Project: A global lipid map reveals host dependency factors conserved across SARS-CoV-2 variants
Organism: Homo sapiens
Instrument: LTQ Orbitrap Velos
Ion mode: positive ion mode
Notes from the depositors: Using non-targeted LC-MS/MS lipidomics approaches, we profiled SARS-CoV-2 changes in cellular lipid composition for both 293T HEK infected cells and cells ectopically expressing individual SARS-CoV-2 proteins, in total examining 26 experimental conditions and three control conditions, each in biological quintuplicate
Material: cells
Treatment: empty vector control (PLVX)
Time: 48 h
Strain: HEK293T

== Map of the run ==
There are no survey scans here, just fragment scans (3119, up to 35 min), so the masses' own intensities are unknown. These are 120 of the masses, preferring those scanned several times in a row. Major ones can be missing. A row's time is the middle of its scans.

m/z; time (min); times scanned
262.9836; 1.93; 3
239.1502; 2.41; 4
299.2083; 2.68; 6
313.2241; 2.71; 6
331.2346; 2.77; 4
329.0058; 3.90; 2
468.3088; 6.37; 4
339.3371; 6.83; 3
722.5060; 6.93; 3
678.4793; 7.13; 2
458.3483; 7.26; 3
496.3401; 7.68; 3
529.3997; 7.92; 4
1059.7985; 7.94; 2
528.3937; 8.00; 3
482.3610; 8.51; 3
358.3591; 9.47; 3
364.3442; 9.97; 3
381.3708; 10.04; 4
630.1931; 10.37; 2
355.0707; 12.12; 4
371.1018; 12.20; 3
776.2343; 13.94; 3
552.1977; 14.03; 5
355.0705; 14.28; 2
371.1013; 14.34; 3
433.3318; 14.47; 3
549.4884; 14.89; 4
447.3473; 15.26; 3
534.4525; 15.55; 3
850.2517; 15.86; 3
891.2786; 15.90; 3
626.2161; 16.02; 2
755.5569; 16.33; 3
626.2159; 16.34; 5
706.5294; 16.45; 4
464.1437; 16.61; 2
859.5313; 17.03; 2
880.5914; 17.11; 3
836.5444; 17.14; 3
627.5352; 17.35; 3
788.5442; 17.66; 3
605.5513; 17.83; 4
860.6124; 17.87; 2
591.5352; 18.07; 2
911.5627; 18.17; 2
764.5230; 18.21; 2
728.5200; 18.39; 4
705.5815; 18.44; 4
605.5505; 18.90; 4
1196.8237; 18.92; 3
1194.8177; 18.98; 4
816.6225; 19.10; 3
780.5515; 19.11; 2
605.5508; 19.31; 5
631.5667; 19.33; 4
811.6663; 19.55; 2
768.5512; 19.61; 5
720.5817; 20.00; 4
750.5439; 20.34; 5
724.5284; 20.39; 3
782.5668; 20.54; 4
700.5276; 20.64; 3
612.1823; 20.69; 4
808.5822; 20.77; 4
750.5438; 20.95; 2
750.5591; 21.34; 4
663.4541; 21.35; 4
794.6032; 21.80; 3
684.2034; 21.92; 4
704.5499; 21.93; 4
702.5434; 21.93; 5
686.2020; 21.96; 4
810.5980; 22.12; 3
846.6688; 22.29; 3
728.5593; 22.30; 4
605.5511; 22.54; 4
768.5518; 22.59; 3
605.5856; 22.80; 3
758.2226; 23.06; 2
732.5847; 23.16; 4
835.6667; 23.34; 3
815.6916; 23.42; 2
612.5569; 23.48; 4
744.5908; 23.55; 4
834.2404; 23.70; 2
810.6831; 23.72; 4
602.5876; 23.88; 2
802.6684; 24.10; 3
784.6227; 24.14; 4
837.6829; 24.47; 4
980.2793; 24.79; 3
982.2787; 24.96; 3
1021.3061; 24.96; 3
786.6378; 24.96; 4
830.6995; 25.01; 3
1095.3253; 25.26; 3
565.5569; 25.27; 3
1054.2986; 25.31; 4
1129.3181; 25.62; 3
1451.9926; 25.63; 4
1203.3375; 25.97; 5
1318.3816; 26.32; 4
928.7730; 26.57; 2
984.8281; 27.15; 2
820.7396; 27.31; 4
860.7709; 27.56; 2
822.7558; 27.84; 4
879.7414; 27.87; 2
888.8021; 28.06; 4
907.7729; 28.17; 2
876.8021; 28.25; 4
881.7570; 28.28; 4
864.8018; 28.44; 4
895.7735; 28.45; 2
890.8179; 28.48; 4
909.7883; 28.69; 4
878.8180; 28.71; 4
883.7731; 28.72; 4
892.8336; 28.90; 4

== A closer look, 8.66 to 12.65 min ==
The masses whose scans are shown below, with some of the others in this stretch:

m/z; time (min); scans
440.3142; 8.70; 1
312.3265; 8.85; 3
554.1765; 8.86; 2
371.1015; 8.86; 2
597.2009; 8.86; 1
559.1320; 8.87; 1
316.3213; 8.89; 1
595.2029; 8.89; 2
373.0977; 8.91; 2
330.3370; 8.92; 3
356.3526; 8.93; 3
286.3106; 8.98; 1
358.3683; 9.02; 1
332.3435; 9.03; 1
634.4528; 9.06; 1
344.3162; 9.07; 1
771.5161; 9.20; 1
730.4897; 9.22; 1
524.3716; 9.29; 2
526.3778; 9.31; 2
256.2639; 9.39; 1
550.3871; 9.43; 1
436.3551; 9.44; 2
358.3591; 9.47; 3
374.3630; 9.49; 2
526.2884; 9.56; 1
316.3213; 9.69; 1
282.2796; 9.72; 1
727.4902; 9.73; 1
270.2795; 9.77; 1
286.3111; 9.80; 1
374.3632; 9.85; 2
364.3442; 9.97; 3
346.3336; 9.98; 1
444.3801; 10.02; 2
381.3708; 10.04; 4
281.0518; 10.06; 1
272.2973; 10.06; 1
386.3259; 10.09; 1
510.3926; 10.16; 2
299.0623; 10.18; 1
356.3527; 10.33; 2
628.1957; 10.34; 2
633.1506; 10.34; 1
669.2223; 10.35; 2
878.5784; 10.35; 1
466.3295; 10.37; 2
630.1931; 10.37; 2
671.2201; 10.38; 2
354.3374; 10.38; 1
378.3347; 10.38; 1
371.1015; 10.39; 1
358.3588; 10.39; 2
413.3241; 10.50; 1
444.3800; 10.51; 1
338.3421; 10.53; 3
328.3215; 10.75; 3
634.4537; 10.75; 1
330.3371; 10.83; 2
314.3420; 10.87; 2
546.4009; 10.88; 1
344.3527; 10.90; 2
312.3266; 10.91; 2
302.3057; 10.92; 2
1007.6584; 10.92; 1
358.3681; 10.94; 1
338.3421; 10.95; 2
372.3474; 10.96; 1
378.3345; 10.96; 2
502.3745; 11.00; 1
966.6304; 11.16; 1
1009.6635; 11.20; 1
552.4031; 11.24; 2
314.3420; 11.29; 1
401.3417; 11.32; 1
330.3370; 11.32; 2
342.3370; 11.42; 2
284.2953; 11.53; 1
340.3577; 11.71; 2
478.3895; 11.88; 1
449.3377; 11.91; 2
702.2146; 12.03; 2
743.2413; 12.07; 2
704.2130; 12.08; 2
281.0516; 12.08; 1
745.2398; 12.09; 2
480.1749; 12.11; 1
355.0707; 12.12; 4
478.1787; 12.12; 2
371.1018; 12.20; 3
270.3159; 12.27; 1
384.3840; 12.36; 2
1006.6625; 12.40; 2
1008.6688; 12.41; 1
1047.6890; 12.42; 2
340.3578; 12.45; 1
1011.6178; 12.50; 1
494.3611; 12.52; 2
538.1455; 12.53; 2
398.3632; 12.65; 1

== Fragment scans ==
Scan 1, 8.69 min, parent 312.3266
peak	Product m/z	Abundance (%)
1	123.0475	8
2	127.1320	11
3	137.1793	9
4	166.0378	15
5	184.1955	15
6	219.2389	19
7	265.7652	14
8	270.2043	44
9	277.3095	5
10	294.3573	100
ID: Ion formula probably C20H42NO+. This scan alone may not settle the call. Some main peaks are unassigned, so the spectrum may be mixed.

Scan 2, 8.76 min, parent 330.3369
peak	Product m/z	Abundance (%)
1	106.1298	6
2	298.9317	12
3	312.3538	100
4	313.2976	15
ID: Ion formula probably C20H44NO2+. Some main peaks are unassigned, so the spectrum may be mixed.

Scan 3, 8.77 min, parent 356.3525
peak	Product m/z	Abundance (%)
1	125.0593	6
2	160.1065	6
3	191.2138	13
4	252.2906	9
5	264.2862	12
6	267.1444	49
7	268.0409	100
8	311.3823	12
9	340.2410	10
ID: Ion formula C22H46NO2+; adduct and structure open. Some main peaks are unassigned, so the spectrum may be mixed.

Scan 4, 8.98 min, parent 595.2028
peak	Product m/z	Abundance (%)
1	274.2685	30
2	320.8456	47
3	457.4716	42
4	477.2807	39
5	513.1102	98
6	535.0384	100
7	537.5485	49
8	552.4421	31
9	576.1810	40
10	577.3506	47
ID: Ion formula probably C28H35O14+. Some main peaks are unassigned, so the spectrum may be mixed.

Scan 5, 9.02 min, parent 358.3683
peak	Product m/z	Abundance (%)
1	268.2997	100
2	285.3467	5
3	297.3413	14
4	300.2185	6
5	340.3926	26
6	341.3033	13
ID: Ion formula C22H48NO2+; adduct and structure open. Estimated probability 0.98.
Annotated peaks: 268.2997 = C18H38N+ loss of C4H10O2

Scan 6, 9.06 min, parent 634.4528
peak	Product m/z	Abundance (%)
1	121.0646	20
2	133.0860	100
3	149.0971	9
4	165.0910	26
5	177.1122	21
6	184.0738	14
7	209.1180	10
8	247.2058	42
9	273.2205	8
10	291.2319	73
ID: Nonoxynol-9, CCCCCCCCCc1ccc(OCCOCCOCCOCCOCCOCCOCCOCCOCCO)cc1 or a close isomer (C33H60O10, [M+NH4]+). Estimated probability 0.96. Likely class: Phenol ethers.
Annotated peaks: 291.2319 = C19H31O2+; 247.2058 = C17H27O+; 209.1180 = C12H17O3+; 177.1122 = C8H17O4+; 165.0910 = C10H13O2+; 149.0971 = C10H13O+; 133.0860 = C6H13O3+; 121.0646 = C8H9O+
Structure candidates for C33H60O10 [M+NH4]+, most likely first: Nonoxynol-9, CCCCCCCCCc1ccc(OCCOCCOCCOCCOCCOCCOCCOCCOCCO)cc1: 0.32; CCC(C)CC(C)(CC)c1ccc(OCCOCCOCCOCCOCCOCCOCCOCCOCCO)cc1: 0.06; CCC(C)CCC(CC)c1ccc(OCCOCCOCCOCCOCCOCCOCCOCCOCCO)cc1: 0.05; CCCCCCC(C)(C)c1ccc(OCCOCCOCCOCCOCCOCCOCCOCCOCCO)cc1: 0.04; other: 0.53

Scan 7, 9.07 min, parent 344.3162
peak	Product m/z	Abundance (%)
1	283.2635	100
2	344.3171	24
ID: Ion formula C20H42NO3+; adduct and structure open. Estimated probability 1.00. Likely class: Fatty Acyls.
Annotated peaks: 344.3171 = precursor; 283.2635 = C18H35O2+ loss of C2H7NO

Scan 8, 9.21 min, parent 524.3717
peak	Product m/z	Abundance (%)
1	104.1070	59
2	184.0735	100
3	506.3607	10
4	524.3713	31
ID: Fragments are those of a lysophosphatidylcholine. Mass fits LPC 18:0, C26H54NO7P, as [M+H]+.
Annotated peaks: 524.3713 = precursor; 506.3607 = C26H53NO6P+ loss of H2O; 184.0735 = C5H15NO4P+; 104.1070 = C5H14NO+

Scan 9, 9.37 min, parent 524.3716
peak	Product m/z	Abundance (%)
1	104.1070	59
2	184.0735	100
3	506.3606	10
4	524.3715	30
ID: Level 3: LPC 18:0 | C26H54NO7P | [M+H]+. Branching and the place of the chain on the backbone are not determined.
Annotated peaks: 524.3715 = precursor; 506.3606 = C26H53NO6P+ loss of H2O; 184.0735 = C5H15NO4P+; 104.1070 = C5H14NO+

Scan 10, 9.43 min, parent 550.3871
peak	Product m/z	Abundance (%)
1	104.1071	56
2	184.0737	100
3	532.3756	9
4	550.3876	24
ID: lysophosphatidylcholine; LPC 20:1; C28H56NO7P; [M+H]+. The chain is known only by its carbons and double bonds.
Annotated peaks: 550.3876 = precursor; 532.3756 = C28H55NO6P+ loss of H2O; 184.0737 = C5H15NO4P+; 104.1071 = C5H14NO+

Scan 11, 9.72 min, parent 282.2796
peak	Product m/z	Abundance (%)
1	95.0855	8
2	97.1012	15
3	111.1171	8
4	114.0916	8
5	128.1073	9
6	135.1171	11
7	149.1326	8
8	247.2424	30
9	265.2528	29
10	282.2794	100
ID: FA 18:1 amide, C18H35NO, [M+H]+ (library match). Class: fatty acid amide.
Annotated peaks: 282.2794 = precursor; 265.2528 = C18H33O+ loss of NH3; 247.2424 = C18H31+ loss of H2O + NH3; 149.1326 = C11H17+; 135.1171 = C10H15+; 128.1073 = C7H14NO+; 114.0916 = C6H12NO+; 111.1171 = C8H15+; 97.1012 = C7H13+; 95.0855 = C7H11+

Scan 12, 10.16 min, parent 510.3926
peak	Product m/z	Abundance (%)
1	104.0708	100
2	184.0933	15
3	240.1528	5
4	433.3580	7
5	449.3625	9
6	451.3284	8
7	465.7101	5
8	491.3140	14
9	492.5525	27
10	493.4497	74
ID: Ion formula C26H57NO6P+; adduct and structure open.

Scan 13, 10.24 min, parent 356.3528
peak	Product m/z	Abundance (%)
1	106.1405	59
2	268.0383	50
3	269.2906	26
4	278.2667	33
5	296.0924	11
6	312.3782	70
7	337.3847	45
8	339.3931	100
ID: Ion formula C22H46NO2+; adduct and structure open. Some main peaks are unassigned, so the spectrum may be mixed.

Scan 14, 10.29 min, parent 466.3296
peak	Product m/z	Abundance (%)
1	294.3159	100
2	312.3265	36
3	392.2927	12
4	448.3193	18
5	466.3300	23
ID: C23H49NO6P+; most likely C23H48NO6P as [M+H]+. No structure assigned. Estimated probability 0.98. Likely class: Glycerophospholipids.
Annotated peaks: 466.3300 = precursor; 448.3193 = C23H47NO5P+ loss of H2O; 392.2927 = C20H43NO4P+ loss of C3H6O2; 312.3265 = C20H42NO+; 294.3159 = C20H40N+

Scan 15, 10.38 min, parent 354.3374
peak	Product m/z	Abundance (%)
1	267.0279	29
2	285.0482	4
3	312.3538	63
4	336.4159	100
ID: Ion formula probably C22H44NO2+. This scan alone may not settle the call. Some main peaks are unassigned, so the spectrum may be mixed.

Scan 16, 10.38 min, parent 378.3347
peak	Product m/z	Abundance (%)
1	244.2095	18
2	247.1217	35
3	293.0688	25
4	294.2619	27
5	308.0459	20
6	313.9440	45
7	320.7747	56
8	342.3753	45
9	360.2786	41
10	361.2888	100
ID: Ion formula probably C22H45NNaO2+. Another ion of the same compound would help confirm this. Some main peaks are unassigned, so the spectrum may be mixed.

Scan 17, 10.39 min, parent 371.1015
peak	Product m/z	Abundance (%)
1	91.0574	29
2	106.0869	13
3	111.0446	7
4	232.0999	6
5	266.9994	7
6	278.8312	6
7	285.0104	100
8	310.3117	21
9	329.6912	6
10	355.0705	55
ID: Low-mass fragments fit 111.0446 C6H7O2+, 106.0869 C4H12NO2+.

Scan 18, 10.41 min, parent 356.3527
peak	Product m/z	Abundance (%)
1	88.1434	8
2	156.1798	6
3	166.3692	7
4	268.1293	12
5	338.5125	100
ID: Ion formula C22H46NO2+; adduct and structure open. This scan alone may not settle the call. Some main peaks are unassigned, so the spectrum may be mixed.

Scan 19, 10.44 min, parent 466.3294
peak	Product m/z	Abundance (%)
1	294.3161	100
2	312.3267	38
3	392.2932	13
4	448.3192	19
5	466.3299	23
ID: C23H49NO6P+; most likely C23H48NO6P as [M+H]+. No structure assigned. Estimated probability 0.98. Likely class: Glycerophospholipids.
Annotated peaks: 466.3299 = precursor; 448.3192 = C23H47NO5P+ loss of H2O; 392.2932 = C20H43NO4P+ loss of C3H6O2; 312.3267 = C20H42NO+; 294.3161 = C20H40N+

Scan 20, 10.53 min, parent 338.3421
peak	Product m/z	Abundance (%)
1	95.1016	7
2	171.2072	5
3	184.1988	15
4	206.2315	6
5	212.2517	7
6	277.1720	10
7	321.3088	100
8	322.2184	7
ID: Ion formula probably C22H44NO+. This scan alone may not settle the call. Some main peaks are unassigned, so the spectrum may be mixed.

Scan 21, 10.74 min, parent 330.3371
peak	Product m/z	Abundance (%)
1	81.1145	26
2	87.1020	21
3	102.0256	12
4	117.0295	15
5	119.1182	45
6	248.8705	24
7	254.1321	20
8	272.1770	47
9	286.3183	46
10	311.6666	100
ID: Ion formula probably C20H44NO2+. Some main peaks are unassigned, so the spectrum may be mixed.

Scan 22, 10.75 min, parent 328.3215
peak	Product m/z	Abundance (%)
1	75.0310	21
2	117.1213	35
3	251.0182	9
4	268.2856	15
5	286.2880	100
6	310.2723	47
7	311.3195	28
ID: Ion formula C20H42NO2+; adduct and structure open. Estimated probability 0.91.
Structure candidates for C20H41NO2 [M+H]+, most likely first: N,N-Dimethylsphingosine, CCCCCCCCCCCCCC=CC(O)C(CO)N(C)C: 0.05; 2-aminoicosanoic acid, CCCCCCCCCCCCCCCCCCC(N)C(=O)O: 0.03; other: 0.92

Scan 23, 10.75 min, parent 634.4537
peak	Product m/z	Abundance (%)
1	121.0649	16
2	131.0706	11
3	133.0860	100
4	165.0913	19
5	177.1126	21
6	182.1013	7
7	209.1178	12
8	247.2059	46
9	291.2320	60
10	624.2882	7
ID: Nonoxynol-9, CCCCCCCCCc1ccc(OCCOCCOCCOCCOCCOCCOCCOCCOCCO)cc1 or a close isomer (C33H60O10, [M+NH4]+). Estimated probability 0.97. Likely class: Phenol ethers.
Annotated peaks: 291.2320 = C19H31O2+; 247.2059 = C17H27O+; 209.1178 = C12H17O3+; 177.1126 = C8H17O4+; 165.0913 = C10H13O2+; 133.0860 = C6H13O3+; 131.0706 = C6H11O3+; 121.0649 = C8H9O+
Structure candidates for C33H60O10 [M+NH4]+, most likely first: Nonoxynol-9, CCCCCCCCCc1ccc(OCCOCCOCCOCCOCCOCCOCCOCCOCCO)cc1: 0.32; CCC(C)CC(C)(CC)c1ccc(OCCOCCOCCOCCOCCOCCOCCOCCOCCO)cc1: 0.06; CCC(C)CCC(CC)c1ccc(OCCOCCOCCOCCOCCOCCOCCOCCOCCO)cc1: 0.05; CCCCCCC(C)(C)c1ccc(OCCOCCOCCOCCOCCOCCOCCOCCOCCO)cc1: 0.04; other: 0.53

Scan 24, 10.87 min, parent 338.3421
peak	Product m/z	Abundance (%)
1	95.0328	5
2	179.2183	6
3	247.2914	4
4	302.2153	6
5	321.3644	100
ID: Ion formula probably C22H44NO+. This scan alone may not settle the call. Some main peaks are unassigned, so the spectrum may be mixed.

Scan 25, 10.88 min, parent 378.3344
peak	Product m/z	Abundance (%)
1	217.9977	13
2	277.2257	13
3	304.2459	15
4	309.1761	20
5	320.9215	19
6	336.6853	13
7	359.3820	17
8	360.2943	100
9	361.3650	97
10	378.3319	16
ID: Ion formula probably C22H45NNaO2+. Another ion of the same compound would help confirm this. Some main peaks are unassigned, so the spectrum may be mixed.

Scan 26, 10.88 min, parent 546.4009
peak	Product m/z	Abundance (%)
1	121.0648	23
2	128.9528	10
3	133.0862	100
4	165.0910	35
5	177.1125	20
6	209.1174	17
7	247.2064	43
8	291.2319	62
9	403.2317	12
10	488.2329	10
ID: Tentatively CCCCCCCCCc1ccc(OCCOCCOCCOCCOCCOCCOCCO)cc1 or a related isomer (C29H52O8, [M+NH4]+). Estimated probability 0.50.
Annotated peaks: 403.2317 = C20H35O8+; 291.2319 = C19H31O2+; 247.2064 = C17H27O+; 209.1174 = C12H17O3+; 165.0910 = C10H13O2+; 121.0648 = C8H9O+
Structure candidates for C29H52O8 [M+NH4]+, most likely first: CCCCCCCCCc1ccc(OCCOCCOCCOCCOCCOCCOCCO)cc1: 0.21; CCCCCCC(C)(C)c1ccc(OCCOCCOCCOCCOCCOCCOCCO)cc1: 0.17; other: 0.62

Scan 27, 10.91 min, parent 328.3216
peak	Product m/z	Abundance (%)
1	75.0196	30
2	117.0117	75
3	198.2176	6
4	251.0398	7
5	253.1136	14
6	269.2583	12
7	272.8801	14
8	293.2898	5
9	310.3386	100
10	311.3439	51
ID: Ion formula probably C20H42NO2+. Some main peaks are unassigned, so the spectrum may be mixed.

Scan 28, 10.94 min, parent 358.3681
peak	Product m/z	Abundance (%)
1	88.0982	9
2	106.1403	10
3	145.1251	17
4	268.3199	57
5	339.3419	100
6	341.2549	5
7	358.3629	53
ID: Ion formula probably C22H48NO2+.

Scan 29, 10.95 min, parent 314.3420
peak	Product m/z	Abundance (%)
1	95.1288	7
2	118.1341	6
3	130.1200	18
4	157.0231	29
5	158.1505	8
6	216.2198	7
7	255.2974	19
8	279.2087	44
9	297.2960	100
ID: Ion formula probably C20H44NO+. This scan alone may not settle the call. Some main peaks are unassigned, so the spectrum may be mixed.

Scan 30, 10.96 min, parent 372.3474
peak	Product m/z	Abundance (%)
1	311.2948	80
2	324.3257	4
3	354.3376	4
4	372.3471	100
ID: Ion formula C22H46NO3+; adduct and structure open. Estimated probability 1.00.
Annotated peaks: 372.3471 = precursor; 354.3376 = C22H44NO2+ loss of H2O; 324.3257 = C21H42NO+ loss of CH4O2; 311.2948 = C20H39O2+ loss of C2H7NO

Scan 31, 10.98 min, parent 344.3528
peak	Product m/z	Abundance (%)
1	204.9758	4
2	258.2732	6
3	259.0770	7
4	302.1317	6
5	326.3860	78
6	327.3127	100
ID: Ion formula probably C21H46NO2+.

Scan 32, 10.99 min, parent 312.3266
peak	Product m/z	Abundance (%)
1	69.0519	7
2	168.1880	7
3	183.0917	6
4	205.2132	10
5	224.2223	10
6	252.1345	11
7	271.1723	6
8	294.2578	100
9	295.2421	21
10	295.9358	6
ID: Ion formula C20H42NO+; adduct and structure open. This scan alone may not settle the call. Some main peaks are unassigned, so the spectrum may be mixed.

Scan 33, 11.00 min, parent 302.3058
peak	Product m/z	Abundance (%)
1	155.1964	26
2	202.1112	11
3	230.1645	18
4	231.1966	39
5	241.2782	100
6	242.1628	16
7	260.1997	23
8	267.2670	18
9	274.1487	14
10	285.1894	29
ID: Ion formula C18H40NO2+; adduct and structure open. Some main peaks are unassigned, so the spectrum may be mixed.

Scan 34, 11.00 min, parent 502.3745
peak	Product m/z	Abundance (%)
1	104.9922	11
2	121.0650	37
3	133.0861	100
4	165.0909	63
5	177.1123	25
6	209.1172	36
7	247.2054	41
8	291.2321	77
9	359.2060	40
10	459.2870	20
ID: Tentatively CCCCCCCCCc1ccc(OCCOCCOCCOCCOCCOCCO)cc1 or a related isomer (C27H48O7, [M+NH4]+). Estimated probability 0.51. Likely class: Benzene and substituted derivatives.
Annotated peaks: 359.2060 = C18H31O7+; 247.2054 = C17H27O+; 209.1172 = C12H17O3+; 165.0909 = C10H13O2+; 121.0650 = C8H9O+
Structure candidates for C27H48O7 [M+NH4]+, most likely first: CCCCCCCCCc1ccc(OCCOCCOCCOCCOCCOCCO)cc1: 0.37; CCCCCCC(C)(C)c1ccc(OCCOCCOCCOCCOCCOCCO)cc1: 0.29; CCC(C)CCC(CC)c1ccc(OCCOCCOCCOCCOCCOCCO)cc1: 0.04; other: 0.30

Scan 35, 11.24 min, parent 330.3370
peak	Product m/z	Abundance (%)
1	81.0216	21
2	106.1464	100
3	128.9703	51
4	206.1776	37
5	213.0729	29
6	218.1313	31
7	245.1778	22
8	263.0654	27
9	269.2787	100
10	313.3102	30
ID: Ion formula probably C20H44NO2+. Some main peaks are unassigned, so the spectrum may be mixed.

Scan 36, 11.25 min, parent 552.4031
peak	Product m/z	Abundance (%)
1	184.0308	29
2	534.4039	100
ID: Ion formula probably C28H59NO7P+. Some main peaks are unassigned, so the spectrum may be mixed.

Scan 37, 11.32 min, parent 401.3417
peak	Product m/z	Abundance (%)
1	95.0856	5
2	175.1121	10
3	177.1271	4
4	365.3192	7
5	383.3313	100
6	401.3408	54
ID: Ion formula C27H45O2+; adduct and structure open. Estimated probability 1.00. Likely class: Steroids and steroid derivatives.
Annotated peaks: 401.3408 = precursor; 383.3313 = C27H43O+ loss of H2O; 177.1271 = C12H17O+; 175.1121 = C12H15O+; 95.0856 = C7H11+

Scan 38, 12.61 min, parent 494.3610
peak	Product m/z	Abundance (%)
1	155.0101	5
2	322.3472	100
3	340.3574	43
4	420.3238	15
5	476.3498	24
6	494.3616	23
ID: Lipid LPE O-20:1 (C25H52NO6P, [M+H]+); chains and positions are not fixed. Estimated probability 0.91.
Annotated peaks: 494.3616 = precursor; 476.3498 = C25H51NO5P+ loss of H2O; 420.3238 = C22H47NO4P+ loss of C3H6O2; 340.3574 = C22H46NO+; 322.3472 = C22H44N+; 155.0101 = C3H8O5P+

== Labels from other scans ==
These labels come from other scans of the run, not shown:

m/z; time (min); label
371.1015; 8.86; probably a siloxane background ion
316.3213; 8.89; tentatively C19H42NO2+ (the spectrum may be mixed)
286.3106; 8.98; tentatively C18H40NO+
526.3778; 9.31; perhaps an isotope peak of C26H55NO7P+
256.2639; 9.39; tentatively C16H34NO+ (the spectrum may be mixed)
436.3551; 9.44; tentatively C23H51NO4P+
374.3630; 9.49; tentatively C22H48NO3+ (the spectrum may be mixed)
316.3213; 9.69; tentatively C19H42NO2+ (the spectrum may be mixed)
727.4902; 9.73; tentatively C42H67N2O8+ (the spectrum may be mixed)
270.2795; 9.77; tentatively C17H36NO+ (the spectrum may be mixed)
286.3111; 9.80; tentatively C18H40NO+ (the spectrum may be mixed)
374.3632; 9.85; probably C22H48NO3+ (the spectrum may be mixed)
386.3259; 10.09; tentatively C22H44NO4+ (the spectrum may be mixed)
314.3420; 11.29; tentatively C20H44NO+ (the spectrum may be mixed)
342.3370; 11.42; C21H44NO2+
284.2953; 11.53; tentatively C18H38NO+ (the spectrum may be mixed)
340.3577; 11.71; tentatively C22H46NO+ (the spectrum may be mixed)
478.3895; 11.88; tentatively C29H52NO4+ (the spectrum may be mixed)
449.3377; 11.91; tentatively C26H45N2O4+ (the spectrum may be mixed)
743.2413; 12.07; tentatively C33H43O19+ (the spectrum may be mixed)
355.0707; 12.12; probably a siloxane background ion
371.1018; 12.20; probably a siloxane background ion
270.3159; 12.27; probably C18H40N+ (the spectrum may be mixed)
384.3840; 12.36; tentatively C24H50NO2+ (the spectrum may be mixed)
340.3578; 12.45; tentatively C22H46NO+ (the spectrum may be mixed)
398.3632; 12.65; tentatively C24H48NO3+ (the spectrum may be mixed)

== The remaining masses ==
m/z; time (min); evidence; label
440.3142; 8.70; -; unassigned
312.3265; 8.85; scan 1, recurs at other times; tentatively C20H42NO+ (the spectrum may be mixed) (perhaps background, or a peak's tail)
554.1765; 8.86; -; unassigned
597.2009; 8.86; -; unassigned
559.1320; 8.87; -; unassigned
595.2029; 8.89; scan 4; tentatively C28H35O14+ (the spectrum may be mixed)
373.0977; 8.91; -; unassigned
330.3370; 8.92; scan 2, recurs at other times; tentatively C20H44NO2+ (the spectrum may be mixed) (perhaps background, or a peak's tail)
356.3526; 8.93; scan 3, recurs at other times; probably C22H46NO2+ (the spectrum may be mixed) (perhaps background, or a peak's tail)
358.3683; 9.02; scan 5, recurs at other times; C22H48NO2+ (perhaps background, or a peak's tail)
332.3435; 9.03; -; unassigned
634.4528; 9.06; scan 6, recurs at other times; Nonoxynol-9 or an isomer, C33H60O10 [M+NH4]+, usually a lab contaminant (perhaps background, or a peak's tail)
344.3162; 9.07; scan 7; C20H42NO3+
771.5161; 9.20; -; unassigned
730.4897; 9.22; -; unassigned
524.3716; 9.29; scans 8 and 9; LPC 18:0, C26H54NO7P [M+H]+
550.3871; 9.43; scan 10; LPC 20:1, C28H56NO7P [M+H]+
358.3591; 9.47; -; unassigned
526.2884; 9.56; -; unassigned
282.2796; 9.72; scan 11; putatively FA 18:1 amide, C18H35NO [M+H]+, usually a lab contaminant
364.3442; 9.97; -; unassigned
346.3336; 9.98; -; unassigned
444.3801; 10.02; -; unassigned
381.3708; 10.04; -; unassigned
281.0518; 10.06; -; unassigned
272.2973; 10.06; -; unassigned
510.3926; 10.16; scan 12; probably C26H57NO6P+
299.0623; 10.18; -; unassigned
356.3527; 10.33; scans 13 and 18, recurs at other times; probably C22H46NO2+ (the spectrum may be mixed) (perhaps background, or a peak's tail)
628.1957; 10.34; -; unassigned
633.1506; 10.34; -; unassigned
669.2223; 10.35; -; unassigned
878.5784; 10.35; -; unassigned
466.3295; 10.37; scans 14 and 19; probably C23H48NO6P [M+H]+
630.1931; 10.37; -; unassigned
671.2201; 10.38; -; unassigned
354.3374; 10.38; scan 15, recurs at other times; tentatively C22H44NO2+ (the spectrum may be mixed) (perhaps background, or a peak's tail)
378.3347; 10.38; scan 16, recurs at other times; tentatively C22H45NNaO2+ (the spectrum may be mixed) (perhaps background, or a peak's tail)
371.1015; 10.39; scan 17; unassigned
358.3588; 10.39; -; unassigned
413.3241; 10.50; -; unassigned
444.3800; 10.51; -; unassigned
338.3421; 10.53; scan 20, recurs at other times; tentatively C22H44NO+ (the spectrum may be mixed) (perhaps background, or a peak's tail)
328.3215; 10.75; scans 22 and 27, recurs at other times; C20H42NO2+ (perhaps background, or a peak's tail)
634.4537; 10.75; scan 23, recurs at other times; Nonoxynol-9 or an isomer, C33H60O10 [M+NH4]+, usually a lab contaminant (perhaps background, or a peak's tail)
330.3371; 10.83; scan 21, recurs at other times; tentatively C20H44NO2+ (the spectrum may be mixed) (perhaps background, or a peak's tail)
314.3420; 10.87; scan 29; tentatively C20H44NO+ (the spectrum may be mixed)
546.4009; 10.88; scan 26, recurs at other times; tentatively CCCCCCCCCc1ccc(OCCOCCOCCOCCOCCOCCOCCO)cc1 or an isomer, C29H52O8 [M+NH4]+, usually a lab contaminant (perhaps background, or a peak's tail)
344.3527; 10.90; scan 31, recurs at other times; tentatively C21H46NO2+ (perhaps background, or a peak's tail)
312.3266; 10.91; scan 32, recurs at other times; probably C20H42NO+ (the spectrum may be mixed) (perhaps background, or a peak's tail)
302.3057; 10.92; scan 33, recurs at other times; probably C18H40NO2+ (the spectrum may be mixed) (perhaps background, or a peak's tail)
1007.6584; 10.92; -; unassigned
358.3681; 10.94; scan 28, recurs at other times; tentatively C22H48NO2+ (perhaps background, or a peak's tail)
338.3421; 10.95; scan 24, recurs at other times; tentatively C22H44NO+ (the spectrum may be mixed) (perhaps background, or a peak's tail)
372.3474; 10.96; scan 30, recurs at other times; C22H46NO3+ (perhaps background, or a peak's tail)
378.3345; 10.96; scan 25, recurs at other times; tentatively C22H45NNaO2+ (the spectrum may be mixed) (perhaps background, or a peak's tail)
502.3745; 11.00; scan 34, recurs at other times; tentatively CCCCCCCCCc1ccc(OCCOCCOCCOCCOCCOCCO)cc1 or an isomer, C27H48O7 [M+NH4]+, usually a lab contaminant (perhaps background, or a peak's tail)
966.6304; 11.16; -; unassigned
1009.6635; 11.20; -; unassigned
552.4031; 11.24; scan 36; tentatively C28H59NO7P+ (the spectrum may be mixed)
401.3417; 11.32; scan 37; C27H45O2+
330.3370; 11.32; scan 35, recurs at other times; tentatively C20H44NO2+ (the spectrum may be mixed) (perhaps background, or a peak's tail)
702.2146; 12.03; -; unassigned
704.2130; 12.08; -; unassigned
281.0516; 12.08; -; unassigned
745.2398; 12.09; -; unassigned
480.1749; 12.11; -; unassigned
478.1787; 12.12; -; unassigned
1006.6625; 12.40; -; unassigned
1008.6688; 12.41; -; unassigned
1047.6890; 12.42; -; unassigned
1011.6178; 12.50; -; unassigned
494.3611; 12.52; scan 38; LPE O-20:1, C25H52NO6P [M+H]+
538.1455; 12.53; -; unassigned